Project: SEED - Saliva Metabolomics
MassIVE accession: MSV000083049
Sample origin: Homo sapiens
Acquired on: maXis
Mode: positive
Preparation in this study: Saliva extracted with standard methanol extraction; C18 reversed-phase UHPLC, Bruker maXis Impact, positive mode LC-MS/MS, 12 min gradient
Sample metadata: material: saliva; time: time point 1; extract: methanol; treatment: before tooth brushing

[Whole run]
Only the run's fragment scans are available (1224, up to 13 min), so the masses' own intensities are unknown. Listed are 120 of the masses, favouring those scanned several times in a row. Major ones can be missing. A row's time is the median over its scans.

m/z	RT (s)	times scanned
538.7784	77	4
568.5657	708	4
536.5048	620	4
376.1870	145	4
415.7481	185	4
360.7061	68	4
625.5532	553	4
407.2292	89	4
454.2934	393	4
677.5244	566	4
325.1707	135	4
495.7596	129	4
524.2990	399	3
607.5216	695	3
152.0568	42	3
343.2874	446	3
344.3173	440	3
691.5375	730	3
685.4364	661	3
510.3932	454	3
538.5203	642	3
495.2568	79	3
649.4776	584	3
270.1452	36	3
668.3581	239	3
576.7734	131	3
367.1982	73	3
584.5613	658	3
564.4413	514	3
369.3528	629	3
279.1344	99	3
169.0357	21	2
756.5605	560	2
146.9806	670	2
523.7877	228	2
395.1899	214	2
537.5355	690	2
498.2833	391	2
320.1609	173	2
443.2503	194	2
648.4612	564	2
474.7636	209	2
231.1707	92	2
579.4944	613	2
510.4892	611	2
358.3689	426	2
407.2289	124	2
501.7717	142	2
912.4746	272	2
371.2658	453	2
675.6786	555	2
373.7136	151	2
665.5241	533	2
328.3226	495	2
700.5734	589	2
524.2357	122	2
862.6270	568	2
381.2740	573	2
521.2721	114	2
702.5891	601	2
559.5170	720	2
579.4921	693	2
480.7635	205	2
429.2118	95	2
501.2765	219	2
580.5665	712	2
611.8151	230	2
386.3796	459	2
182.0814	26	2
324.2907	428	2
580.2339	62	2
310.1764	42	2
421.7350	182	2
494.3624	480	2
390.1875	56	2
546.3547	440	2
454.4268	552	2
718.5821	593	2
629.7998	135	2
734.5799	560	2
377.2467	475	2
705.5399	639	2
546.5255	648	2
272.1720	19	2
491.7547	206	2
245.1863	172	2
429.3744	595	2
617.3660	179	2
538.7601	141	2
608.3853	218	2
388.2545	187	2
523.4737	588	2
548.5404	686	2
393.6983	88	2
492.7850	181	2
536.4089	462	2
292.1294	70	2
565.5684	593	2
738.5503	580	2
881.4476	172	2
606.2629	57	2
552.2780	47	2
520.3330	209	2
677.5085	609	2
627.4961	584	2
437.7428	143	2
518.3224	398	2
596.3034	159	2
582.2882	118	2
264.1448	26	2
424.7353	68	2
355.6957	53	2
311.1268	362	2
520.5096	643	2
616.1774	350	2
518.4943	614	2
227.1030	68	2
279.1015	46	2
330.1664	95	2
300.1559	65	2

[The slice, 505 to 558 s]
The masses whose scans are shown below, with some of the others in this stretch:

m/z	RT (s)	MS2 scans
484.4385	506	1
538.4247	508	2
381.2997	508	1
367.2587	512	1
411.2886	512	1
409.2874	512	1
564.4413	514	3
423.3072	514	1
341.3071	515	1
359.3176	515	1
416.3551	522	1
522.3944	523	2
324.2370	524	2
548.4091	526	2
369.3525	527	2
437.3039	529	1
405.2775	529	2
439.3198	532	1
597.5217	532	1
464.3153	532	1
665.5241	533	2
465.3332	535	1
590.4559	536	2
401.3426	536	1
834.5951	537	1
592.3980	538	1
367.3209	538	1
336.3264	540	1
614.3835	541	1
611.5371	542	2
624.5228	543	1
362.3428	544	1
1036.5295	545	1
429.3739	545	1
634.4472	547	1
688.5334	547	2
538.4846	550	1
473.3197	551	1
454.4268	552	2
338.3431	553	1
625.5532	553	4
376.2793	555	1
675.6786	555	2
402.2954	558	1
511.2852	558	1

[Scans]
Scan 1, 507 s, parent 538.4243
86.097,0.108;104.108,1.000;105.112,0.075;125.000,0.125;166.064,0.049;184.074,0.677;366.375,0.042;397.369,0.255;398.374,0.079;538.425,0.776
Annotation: Tentatively the lipid LPC O-20:0 (C28H60NO6P, [M+H]+). Confidence 0.67.
Assigned peaks: 538.425 C28H61NO6P+ (precursor); 397.369 C25H49O3+; 366.375 C24H48NO+; 184.074 C5H15NO4P+; 166.064 C5H13NO3P+; 125.000 C2H6O4P+; 104.108 C5H14NO+; 86.097 C5H12N+

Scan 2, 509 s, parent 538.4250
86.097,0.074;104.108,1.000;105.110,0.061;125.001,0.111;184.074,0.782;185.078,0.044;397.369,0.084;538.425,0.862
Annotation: Tentatively the lipid LPC O-20:0 (C28H60NO6P, [M+H]+). Confidence 0.67.
Assigned peaks: 538.425 C28H61NO6P+ (precursor); 397.369 C25H49O3+; 184.074 C5H15NO4P+; 125.001 C2H6O4P+; 104.108 C5H14NO+; 86.097 C5H12N+

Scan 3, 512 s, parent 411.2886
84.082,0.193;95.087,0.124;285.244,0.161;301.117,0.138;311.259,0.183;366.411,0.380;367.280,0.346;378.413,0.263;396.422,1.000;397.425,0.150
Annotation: By mass alone: 84.082 C5H10N+. Often a marker: 84.082 (lysine or pipecolate immonium); isomers are possible. No confident formula. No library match.

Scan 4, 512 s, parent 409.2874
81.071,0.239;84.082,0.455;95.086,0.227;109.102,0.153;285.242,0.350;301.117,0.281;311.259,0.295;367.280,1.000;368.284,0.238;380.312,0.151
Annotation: By mass alone: 109.102 C8H13+, 95.086 C7H11+, 84.082 C5H10N+. Often a marker: 84.082 (lysine or pipecolate immonium); isomers are possible. No confident formula. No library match.

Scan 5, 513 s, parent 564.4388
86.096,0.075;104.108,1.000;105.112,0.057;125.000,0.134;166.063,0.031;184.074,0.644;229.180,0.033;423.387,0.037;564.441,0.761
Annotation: Tentatively the lipid LPC O-22:1 (C30H62NO6P, [M+H]+). Confidence 0.94.
Assigned peaks: 564.441 C30H63NO6P+ (precursor); 184.074 C5H15NO4P+; 125.000 C2H6O4P+; 104.108 C5H14NO+; 86.096 C5H12N+

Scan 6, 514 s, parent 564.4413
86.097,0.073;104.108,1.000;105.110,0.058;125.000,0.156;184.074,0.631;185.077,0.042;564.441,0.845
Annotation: Tentatively the lipid LPC O-22:1 (C30H62NO6P, [M+H]+). Confidence 0.94.
Assigned peaks: 564.441 C30H63NO6P+ (precursor); 184.074 C5H15NO4P+; 125.000 C2H6O4P+; 104.108 C5H14NO+; 86.097 C5H12N+

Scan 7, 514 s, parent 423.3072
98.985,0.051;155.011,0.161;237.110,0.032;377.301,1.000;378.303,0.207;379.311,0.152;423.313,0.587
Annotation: Neutral losses: CH2O2 to 377.301. Candidate ion formulas, none certain: C20H43N2O7+ 0.24. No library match.

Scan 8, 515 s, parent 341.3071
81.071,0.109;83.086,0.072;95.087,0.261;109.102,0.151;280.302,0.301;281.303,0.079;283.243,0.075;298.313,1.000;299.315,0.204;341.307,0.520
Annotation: Tentative composition C21H41O3+. This scan alone may not settle the call. Some main peaks are unassigned, so the spectrum may be mixed.

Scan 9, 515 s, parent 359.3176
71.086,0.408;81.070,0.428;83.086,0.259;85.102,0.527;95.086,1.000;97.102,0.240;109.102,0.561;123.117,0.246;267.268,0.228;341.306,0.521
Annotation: Level 3: C21H42O4 | [M+H]+ | MG 18:0 or isomer.
Assigned peaks: 341.306 C21H41O3+ (loss of H2O); 267.268 C18H35O+ (loss of C3H8O3); 123.117 C9H15+; 109.102 C8H13+; 97.102 C7H13+; 95.086 C7H11+; 85.102 C6H13+; 83.086 C6H11+; 81.070 C6H9+; 71.086 C5H11+

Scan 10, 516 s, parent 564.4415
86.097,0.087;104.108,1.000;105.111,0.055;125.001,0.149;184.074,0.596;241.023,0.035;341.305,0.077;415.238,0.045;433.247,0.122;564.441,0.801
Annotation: Tentatively the lipid LPC O-22:1 (C30H62NO6P, [M+H]+). Confidence 0.91.
Assigned peaks: 564.441 C30H63NO6P+ (precursor); 341.305 C21H41O3+; 184.074 C5H15NO4P+; 125.001 C2H6O4P+; 104.108 C5H14NO+; 86.097 C5H12N+

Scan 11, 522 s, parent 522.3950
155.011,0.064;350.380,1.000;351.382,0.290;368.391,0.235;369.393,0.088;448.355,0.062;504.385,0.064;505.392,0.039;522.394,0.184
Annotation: Tentatively the lipid LPE O-22:1 (C27H56NO6P, [M+H]+). Confidence 0.87.
Assigned peaks: 522.394 C27H57NO6P+ (precursor); 504.385 C27H55NO5P+ (loss of H2O); 448.355 C24H51NO4P+ (loss of C3H6O2); 368.391 C24H50NO+; 350.380 C24H48N+; 155.011 C3H8O5P+

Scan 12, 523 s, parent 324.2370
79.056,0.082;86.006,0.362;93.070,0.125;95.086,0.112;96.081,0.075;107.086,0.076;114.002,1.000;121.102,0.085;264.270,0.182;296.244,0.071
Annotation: Candidate ion formulas, none certain: C19H34NOS+ 0.58. The first would be C19H33NOS as [M+H]+. If C19H34NOS+: fragments: 264.270 C18H34N+, 121.102 C9H13+, 114.002 C4H4NOS+, 107.086 C8H11+, 96.081 C6H10N+, 95.086 C7H11+, 93.070 C7H9+, 86.006 C3H4NS+. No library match.

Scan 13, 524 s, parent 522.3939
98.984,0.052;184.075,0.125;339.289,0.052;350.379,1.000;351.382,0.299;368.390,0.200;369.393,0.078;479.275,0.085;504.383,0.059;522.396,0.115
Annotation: Tentatively the lipid LPE O-22:1 (C27H56NO6P, [M+H]+). This scan alone may not settle the call. Confidence 0.84.
Assigned peaks: 522.396 C27H57NO6P+ (precursor); 504.383 C27H55NO5P+ (loss of H2O); 368.390 C24H50NO+; 350.379 C24H48N+; 98.984 H4O4P+

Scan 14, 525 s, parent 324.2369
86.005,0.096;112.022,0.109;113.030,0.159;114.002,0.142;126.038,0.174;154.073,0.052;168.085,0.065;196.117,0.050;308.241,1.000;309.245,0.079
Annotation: Candidate ion formulas, none certain: C19H34NOS+ 0.24. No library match.

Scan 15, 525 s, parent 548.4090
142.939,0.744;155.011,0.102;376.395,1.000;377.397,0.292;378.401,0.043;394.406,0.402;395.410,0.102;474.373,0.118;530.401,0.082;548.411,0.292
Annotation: Probably LPE O-24:2, C29H58NO6P, as [M+H]+. Confidence 0.79.
Assigned peaks: 548.411 C29H59NO6P+ (precursor); 530.401 C29H57NO5P+ (loss of H2O); 474.373 C26H53NO4P+ (loss of C3H6O2); 394.406 C26H52NO+; 376.395 C26H50N+; 155.011 C3H8O5P+

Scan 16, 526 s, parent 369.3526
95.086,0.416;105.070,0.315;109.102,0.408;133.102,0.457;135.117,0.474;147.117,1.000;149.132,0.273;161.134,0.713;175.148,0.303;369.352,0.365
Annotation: Ion formula C27H45+; adduct and structure open. Confidence 1.00.
Assigned peaks: 369.352 C27H45+ (precursor); 175.148 C13H19+; 161.134 C12H17+; 149.132 C11H17+; 147.117 C11H15+; 135.117 C10H15+; 133.102 C10H13+; 109.102 C8H13+; 105.070 C8H9+; 95.086 C7H11+

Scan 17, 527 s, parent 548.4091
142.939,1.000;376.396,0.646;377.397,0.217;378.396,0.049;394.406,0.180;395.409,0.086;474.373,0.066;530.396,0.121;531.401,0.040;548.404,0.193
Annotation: Tentative composition C29H59NO6P+.

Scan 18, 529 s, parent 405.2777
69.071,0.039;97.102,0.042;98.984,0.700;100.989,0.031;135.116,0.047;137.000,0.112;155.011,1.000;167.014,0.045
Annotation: Tentative composition C21H42O5P+. Confidence 0.60.
Assigned peaks: 155.011 C3H8O5P+; 137.000 C3H6O4P+; 135.116 C10H15+; 98.984 H4O4P+; 97.102 C7H13+
Candidates for C21H41O5P [M+H]+, with the chance of each: 1-o-(9z-octadecenyl)-glycero-2,3-cyclic-phosphate, CCCCCCCCC=CCCCCCCCCOCC1COP(=O)(O)O1 0.18; something else 0.82

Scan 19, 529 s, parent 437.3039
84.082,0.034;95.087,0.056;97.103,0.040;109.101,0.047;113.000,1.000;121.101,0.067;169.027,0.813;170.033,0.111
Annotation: Ion C22H46O6P+, likely [M+H]+ of C22H45O6P; structure open. Confidence 0.73.
Assigned peaks: 169.027 C4H10O5P+; 121.101 C9H13+; 113.000 CH6O4P+; 109.101 C8H13+; 95.087 C7H11+
Candidates for C22H45O6P [M+H]+, with the chance of each: CCCCCCCCC=CCCCCCCCCOCC(O)COP(=O)(O)OC (in silico) 0.14; CCCCCCCCCCCCCCCCCC1OCC(COP(=O)(O)OC)O1 (in silico) 0.03; something else 0.83

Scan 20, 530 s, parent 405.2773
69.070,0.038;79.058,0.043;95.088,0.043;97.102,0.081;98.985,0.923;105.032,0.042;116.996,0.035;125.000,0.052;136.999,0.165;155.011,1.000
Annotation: Tentative composition C21H42O5P+. Confidence 0.60.
Assigned peaks: 155.011 C3H8O5P+; 125.000 C2H6O4P+; 98.985 H4O4P+; 97.102 C7H13+
Candidates for C21H41O5P [M+H]+, with the chance of each: 1-o-(9z-octadecenyl)-glycero-2,3-cyclic-phosphate, CCCCCCCCC=CCCCCCCCCOCC1COP(=O)(O)O1 0.18; something else 0.82

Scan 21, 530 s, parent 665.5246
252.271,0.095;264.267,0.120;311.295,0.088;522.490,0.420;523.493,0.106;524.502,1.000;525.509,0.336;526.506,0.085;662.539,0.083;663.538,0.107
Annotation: Ion formula C35H74N2O7P+; adduct and structure open. This scan alone may not settle the call.

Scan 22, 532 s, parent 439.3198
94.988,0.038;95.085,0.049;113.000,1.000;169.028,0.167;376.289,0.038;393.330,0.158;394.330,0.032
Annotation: Tentative composition C22H48O6P+. Confidence 0.72.
Assigned peaks: 113.000 CH6O4P+; 95.085 C7H11+
Candidates for C22H47O6P [M+H]+, with the chance of each: mLPA(O-18:0), CCCCCCCCCCCCCCCCCCOCC(O)COP(=O)(O)OC 0.42; CCCCCCCCCCCCCCCCOCC(COCC)OP(=O)(O)OC 0.17; CCCCCCCCCCCCCCCCCCOC(C(CO)OC)P(=O)(O)O 0.03; something else 0.38

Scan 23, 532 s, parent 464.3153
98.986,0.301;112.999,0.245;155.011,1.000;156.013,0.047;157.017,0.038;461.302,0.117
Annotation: Tentative composition C23H47NO6P+. Confidence 0.69.
Assigned peaks: 155.011 C3H8O5P+; 112.999 CH6O4P+

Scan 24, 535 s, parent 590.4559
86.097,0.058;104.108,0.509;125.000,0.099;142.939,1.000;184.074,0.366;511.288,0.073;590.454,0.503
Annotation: Ion formula C32H65NO6P+; adduct and structure open.

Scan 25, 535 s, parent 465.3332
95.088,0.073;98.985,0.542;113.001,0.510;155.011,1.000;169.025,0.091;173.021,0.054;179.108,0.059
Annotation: By mass alone: 169.025 C6H5N2O4+. Candidate ion formulas, none certain: C24H50O6P+ 0.12. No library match.

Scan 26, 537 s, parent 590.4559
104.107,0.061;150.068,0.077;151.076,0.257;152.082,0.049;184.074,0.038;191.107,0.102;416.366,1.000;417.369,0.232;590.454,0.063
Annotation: Tentatively the lipid LPC O-24:2 (C32H64NO6P, [M+H]+). Confidence 0.60.
Assigned peaks: 590.454 C32H65NO6P+ (precursor); 191.107 C12H15O2+; 151.076 C9H11O2+; 104.107 C5H14NO+

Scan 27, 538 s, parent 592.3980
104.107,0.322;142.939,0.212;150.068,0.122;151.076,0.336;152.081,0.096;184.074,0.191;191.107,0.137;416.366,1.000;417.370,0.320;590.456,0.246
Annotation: Neutral losses: C6H8O6 to 416.366. By mass alone: 104.107 C5H14NO+. Often a marker: 104.107 (choline); isomers are possible. No confident formula. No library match.

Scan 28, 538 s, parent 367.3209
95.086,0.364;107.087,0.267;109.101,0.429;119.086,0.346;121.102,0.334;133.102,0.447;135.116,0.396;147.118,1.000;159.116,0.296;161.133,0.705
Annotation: Candidate ion formulas, none certain: C23H43O3+ 0.71. If C23H43O3+: assigned product ions: 161.133 C12H17+, 147.118 C11H15+, 133.102 C10H13+, 121.102 C9H13+, 119.086 C9H11+, 109.101 C8H13+, 95.086 C7H11+. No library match.

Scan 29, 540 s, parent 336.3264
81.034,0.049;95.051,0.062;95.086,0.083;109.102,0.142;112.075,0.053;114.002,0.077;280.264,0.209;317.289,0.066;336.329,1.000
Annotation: Probably FA 18:2 amide of isobutylamine, C22H41NO, as [M+H]+. Confidence 0.72.
Assigned peaks: 336.329 C22H42NO+ (precursor); 280.264 C18H34NO+ (loss of C4H8); 109.102 C8H13+; 95.086 C7H11+; 81.034 C5H5O+

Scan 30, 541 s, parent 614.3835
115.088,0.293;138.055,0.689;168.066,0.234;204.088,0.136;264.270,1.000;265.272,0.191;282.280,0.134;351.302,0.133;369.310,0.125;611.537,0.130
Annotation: By mass alone: 168.066 C8H10NO3+, 138.055 C7H8NO2+, 115.088 C5H11N2O+. No confident formula. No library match.

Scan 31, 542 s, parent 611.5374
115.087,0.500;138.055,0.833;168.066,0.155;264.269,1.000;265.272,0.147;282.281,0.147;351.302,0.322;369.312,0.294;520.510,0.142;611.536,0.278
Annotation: Tentative composition C36H71N2O5+. Confidence 0.69.
Assigned peaks: 611.536 C36H71N2O5+ (precursor); 520.510 C34H66NO2+ (loss of C2H5NO3); 369.312 C21H41N2O3+; 351.302 C21H39N2O2+; 282.281 C18H36NO+; 264.269 C18H34N+; 168.066 C8H10NO3+; 138.055 C7H8NO2+; 115.087 C5H11N2O+
Candidates for C36H70N2O5 [M+H]+, with the chance of each: CCCCCCCCCCCCCC(CC(=O)NC(CCCN)C(=O)O)OC(=O)CCCCCCCCCCCC(C)C (in silico) 0.08; CC(C)CCCCCCCCCCCC(=O)OC(CCCCCCCCCCC(C)C)CC(=O)NC(CCCN)C(=O)O (in silico) 0.06; something else 0.86

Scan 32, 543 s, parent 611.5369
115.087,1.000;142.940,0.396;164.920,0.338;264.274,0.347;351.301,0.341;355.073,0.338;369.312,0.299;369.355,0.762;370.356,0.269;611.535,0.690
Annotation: Tentatively NAOrn 15:0/16:0, CCCCCCCCCCCCCCC(=O)OC(CCCCCCCC)CCCCCCC(=O)NC(CCCN)C(=O)O or a related isomer (C36H70N2O5, [M+H]+).

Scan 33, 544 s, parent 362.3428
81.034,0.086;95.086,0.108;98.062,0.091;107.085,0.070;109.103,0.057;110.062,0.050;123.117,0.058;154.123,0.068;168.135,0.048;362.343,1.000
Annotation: Probably FA 20:3 amide of isobutylamine, C24H43NO, as [M+H]+. Confidence 0.73.
Assigned peaks: 362.343 C24H44NO+ (precursor); 154.123 C9H16NO+; 123.117 C9H15+; 107.085 C8H11+; 95.086 C7H11+; 81.034 C5H5O+

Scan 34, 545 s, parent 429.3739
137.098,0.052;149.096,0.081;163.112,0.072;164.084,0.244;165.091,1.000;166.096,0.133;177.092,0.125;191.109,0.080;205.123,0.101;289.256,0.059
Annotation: Ion C29H49O2+, likely [M+H]+ of C29H48O2; structure open. Confidence 0.72.
Assigned peaks: 205.123 C13H17O2+; 177.092 C11H13O2+; 165.091 C10H13O2+; 164.084 C10H12O2+•; 163.112 C11H15O+; 149.096 C10H13O+

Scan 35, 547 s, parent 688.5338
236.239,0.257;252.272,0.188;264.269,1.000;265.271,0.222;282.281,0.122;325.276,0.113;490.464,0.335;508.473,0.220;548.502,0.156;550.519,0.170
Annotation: Tentatively the lipid HexCer 32:1;O3 (C38H73NO9, [M+H]+). Confidence 0.64.
Assigned peaks: 550.519 C35H68NO3+; 508.473 C32H62NO3+; 490.464 C32H60NO2+; 325.276 C20H37O3+; 282.281 C18H36NO+; 264.269 C18H34N+; 236.239 C16H30N+

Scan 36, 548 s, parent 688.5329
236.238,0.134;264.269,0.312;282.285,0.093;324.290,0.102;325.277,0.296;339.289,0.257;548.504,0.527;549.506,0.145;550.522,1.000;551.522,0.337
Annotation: Candidate ion formulas, none certain: C45H70NO4+ 0.14. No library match.

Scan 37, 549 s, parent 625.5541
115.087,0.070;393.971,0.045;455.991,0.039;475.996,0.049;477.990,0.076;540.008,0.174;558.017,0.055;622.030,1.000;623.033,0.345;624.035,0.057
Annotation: Ion formula C37H73N2O5+; adduct and structure open. Some main peaks are unassigned, so the spectrum may be mixed.

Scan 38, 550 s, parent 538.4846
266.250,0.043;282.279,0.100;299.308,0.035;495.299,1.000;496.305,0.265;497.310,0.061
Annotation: Tentative composition C33H64NO4+. Some main peaks are unassigned, so the spectrum may be mixed.

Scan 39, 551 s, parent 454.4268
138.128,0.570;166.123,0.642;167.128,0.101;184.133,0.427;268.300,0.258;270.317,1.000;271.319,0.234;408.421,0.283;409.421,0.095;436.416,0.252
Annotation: Tentatively 10-(octadecylamino)-10-oxodecanoic acid, CCCCCCCCCCCCCCCCCCNC(=O)CCCCCCCCC(=O)O or a related isomer (C28H55NO3, [M+H]+). Confidence 0.69. Likely class: Fatty Acyls.
Assigned peaks: 436.416 C28H54NO2+ (loss of H2O); 408.421 C27H54NO+ (loss of CH2O2); 270.317 C18H40N+; 268.300 C18H38N+; 184.133 C10H18NO2+; 166.123 C10H16NO+; 138.128 C9H16N+

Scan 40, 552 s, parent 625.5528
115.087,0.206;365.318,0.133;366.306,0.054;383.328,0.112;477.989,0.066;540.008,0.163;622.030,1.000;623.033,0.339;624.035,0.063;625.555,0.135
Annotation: Ion formula C37H73N2O5+; adduct and structure open. Some main peaks are unassigned, so the spectrum may be mixed.

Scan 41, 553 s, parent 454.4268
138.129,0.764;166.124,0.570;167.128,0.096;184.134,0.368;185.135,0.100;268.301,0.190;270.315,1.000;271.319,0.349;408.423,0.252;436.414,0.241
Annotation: Ion formula C28H56NO3+; adduct and structure open. Confidence 1.00.
Assigned peaks: 408.423 C27H54NO+ (loss of CH2O2); 268.301 C18H38N+; 184.134 C10H18NO2+; 166.124 C10H16NO+; 138.129 C9H16N+

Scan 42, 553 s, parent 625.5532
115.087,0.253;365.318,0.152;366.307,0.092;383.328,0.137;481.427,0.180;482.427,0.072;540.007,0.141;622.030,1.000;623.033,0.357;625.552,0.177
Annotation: Ion formula C37H73N2O5+; adduct and structure open. Some main peaks are unassigned, so the spectrum may be mixed.

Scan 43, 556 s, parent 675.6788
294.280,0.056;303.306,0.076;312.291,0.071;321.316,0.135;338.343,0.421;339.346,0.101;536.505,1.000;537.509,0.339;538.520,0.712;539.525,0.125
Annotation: Tentative composition C44H87N2O2+. This scan alone may not settle the call. Some main peaks are unassigned, so the spectrum may be mixed.

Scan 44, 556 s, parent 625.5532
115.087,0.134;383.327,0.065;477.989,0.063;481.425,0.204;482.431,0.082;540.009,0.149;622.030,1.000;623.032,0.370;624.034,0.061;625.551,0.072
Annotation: Ion formula C37H73N2O5+; adduct and structure open. Some main peaks are unassigned, so the spectrum may be mixed.

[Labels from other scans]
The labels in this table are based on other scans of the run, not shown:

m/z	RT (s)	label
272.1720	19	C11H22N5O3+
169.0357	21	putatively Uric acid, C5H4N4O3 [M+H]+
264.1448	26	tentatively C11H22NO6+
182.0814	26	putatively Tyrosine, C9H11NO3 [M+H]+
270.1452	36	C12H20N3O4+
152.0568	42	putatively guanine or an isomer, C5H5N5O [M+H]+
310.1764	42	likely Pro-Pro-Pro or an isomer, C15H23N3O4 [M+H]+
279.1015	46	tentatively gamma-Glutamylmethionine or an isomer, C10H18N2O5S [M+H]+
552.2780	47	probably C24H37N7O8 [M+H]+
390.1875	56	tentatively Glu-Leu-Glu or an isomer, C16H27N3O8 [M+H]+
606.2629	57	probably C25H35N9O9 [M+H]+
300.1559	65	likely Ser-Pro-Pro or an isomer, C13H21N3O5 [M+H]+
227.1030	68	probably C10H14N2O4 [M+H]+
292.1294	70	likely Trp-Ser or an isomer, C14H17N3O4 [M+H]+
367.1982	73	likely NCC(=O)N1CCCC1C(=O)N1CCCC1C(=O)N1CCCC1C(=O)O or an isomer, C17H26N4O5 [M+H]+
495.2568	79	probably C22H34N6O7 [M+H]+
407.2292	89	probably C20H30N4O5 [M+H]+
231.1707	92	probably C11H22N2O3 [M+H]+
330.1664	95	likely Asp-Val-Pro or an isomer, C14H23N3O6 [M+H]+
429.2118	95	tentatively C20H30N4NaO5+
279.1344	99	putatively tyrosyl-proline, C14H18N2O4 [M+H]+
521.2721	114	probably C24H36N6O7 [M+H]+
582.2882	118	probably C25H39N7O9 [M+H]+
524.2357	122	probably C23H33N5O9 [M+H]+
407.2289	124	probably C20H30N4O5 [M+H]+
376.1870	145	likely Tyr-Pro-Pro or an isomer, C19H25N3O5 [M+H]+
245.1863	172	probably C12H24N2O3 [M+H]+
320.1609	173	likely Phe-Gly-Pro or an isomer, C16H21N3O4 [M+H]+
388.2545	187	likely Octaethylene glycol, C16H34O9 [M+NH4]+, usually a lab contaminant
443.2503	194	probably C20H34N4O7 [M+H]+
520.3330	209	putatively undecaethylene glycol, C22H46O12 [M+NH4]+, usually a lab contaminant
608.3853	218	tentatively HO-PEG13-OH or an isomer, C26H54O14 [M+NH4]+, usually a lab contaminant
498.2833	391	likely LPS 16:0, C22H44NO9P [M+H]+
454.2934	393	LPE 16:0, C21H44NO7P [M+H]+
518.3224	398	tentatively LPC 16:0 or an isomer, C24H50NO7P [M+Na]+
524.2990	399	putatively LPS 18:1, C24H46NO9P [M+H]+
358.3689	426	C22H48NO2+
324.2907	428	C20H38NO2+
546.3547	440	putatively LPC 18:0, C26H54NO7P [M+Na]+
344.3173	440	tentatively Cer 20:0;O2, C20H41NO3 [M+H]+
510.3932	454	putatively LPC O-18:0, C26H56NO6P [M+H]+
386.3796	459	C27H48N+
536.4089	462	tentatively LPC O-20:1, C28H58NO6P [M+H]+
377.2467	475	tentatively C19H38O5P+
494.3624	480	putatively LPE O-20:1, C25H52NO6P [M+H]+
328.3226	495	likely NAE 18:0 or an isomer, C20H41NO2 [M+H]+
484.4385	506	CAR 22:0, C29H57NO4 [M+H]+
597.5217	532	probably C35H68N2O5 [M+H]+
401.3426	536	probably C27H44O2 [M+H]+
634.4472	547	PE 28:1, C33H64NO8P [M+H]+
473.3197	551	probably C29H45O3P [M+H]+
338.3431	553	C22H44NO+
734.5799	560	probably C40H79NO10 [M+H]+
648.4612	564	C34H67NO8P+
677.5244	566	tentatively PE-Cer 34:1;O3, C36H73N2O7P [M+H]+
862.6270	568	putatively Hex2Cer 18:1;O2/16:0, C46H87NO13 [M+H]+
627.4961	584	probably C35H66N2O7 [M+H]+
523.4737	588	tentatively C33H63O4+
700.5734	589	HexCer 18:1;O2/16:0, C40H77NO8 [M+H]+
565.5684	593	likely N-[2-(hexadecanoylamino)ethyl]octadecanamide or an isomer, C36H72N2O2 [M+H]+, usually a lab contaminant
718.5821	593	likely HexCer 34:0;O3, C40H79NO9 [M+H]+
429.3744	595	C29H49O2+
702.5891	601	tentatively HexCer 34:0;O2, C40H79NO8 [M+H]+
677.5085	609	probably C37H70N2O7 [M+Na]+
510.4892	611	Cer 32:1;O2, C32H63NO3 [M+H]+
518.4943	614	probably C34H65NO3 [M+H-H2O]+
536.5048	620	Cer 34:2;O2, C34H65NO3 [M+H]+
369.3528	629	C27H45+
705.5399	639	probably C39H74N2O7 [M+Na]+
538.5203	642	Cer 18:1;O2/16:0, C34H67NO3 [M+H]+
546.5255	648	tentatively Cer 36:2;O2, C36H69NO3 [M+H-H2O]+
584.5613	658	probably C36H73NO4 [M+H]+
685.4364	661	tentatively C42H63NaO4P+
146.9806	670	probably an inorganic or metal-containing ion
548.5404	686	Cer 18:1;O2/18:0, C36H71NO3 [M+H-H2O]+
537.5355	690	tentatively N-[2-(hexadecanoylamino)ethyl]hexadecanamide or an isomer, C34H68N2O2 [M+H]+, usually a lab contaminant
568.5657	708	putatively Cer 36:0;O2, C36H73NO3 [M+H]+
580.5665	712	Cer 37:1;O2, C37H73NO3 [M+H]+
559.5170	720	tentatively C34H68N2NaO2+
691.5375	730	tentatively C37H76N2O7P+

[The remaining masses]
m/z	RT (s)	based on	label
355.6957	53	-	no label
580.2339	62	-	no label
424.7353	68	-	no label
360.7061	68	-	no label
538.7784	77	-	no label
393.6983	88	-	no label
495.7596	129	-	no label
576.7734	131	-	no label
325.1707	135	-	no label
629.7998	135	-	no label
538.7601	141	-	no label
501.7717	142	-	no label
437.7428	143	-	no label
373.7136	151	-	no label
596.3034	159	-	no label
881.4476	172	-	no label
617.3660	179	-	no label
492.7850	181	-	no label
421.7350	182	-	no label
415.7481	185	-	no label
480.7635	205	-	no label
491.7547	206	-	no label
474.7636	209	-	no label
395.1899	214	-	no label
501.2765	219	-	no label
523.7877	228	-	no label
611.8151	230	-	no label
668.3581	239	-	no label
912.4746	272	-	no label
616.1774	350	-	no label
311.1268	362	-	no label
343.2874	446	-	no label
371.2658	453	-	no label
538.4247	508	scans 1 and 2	tentatively LPC O-20:0, C28H60NO6P [M+H]+
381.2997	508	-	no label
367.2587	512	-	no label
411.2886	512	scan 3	no label
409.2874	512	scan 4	no label
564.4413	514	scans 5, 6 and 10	tentatively LPC O-22:1, C30H62NO6P [M+H]+
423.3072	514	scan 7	no label
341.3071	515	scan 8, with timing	probably [M+H-H2O]+ of the molecule that gives 359.3176 (tentatively MG 18:0 or an isomer)
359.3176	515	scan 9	tentatively MG 18:0 or an isomer, C21H42O4 [M+H]+
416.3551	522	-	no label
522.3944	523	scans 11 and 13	tentatively LPE O-22:1, C27H56NO6P [M+H]+
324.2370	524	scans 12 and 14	no label
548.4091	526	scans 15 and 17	likely LPE O-24:2, C29H58NO6P [M+H]+
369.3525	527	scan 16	C27H45+
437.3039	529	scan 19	probably C22H45O6P [M+H]+
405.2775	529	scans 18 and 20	tentatively C21H42O5P+
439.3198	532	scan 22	tentatively C22H48O6P+
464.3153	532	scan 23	tentatively C23H47NO6P+
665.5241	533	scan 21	probably C35H74N2O7P+
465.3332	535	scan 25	no label
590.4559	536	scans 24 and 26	tentatively LPC O-24:2, C32H64NO6P [M+H]+
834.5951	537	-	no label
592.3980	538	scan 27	no label
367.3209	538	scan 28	no label
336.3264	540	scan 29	likely FA 18:2 amide of isobutylamine, C22H41NO [M+H]+
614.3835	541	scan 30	no label
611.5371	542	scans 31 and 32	tentatively NAOrn 15:0/16:0 or an isomer, C36H70N2O5 [M+H]+
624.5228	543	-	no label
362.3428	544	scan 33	likely FA 20:3 amide of isobutylamine, C24H43NO [M+H]+
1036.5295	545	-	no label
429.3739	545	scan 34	probably C29H48O2 [M+H]+
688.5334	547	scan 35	tentatively HexCer 32:1;O3, C38H73NO9 [M+H]+
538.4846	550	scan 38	tentatively C33H64NO4+ (the spectrum may be mixed)
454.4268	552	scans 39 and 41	tentatively 10-(octadecylamino)-10-oxodecanoic acid or an isomer, C28H55NO3 [M+H]+, usually a lab contaminant
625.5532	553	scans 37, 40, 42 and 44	probably C37H73N2O5+ (the spectrum may be mixed)
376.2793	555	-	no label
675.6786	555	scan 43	tentatively C44H87N2O2+ (the spectrum may be mixed)
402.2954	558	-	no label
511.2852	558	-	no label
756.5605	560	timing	probably [M+Na]+ of the molecule that gives 734.5799 (C40H79NO10)
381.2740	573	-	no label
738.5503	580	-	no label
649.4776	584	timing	probably [M+Na]+ of the molecule that gives 627.4961 (C35H66N2O7)
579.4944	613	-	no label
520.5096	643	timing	probably [M+H-H2O]+ of the molecule that gives 538.5203 (Cer 18:1;O2/16:0)
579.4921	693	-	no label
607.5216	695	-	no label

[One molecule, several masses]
- At 515 s, 2 masses probably come from one molecule, tentatively MG 18:0 or an isomer (C21H42O4): 359.3176 [M+H]+ and 341.3071 [M+H-H2O]+.
- At 560 s, 2 masses probably come from one molecule, C40H79NO10: 734.5799 [M+H]+ and 756.5605 [M+Na]+.
- At 584 s, 2 masses probably come from one molecule, C35H66N2O7: 627.4961 [M+H]+ and 649.4776 [M+Na]+.
- At 642 s, 2 masses probably come from one molecule, Cer 18:1;O2/16:0 (C34H67NO3): 538.5203 [M+H]+ and 520.5096 [M+H-H2O]+.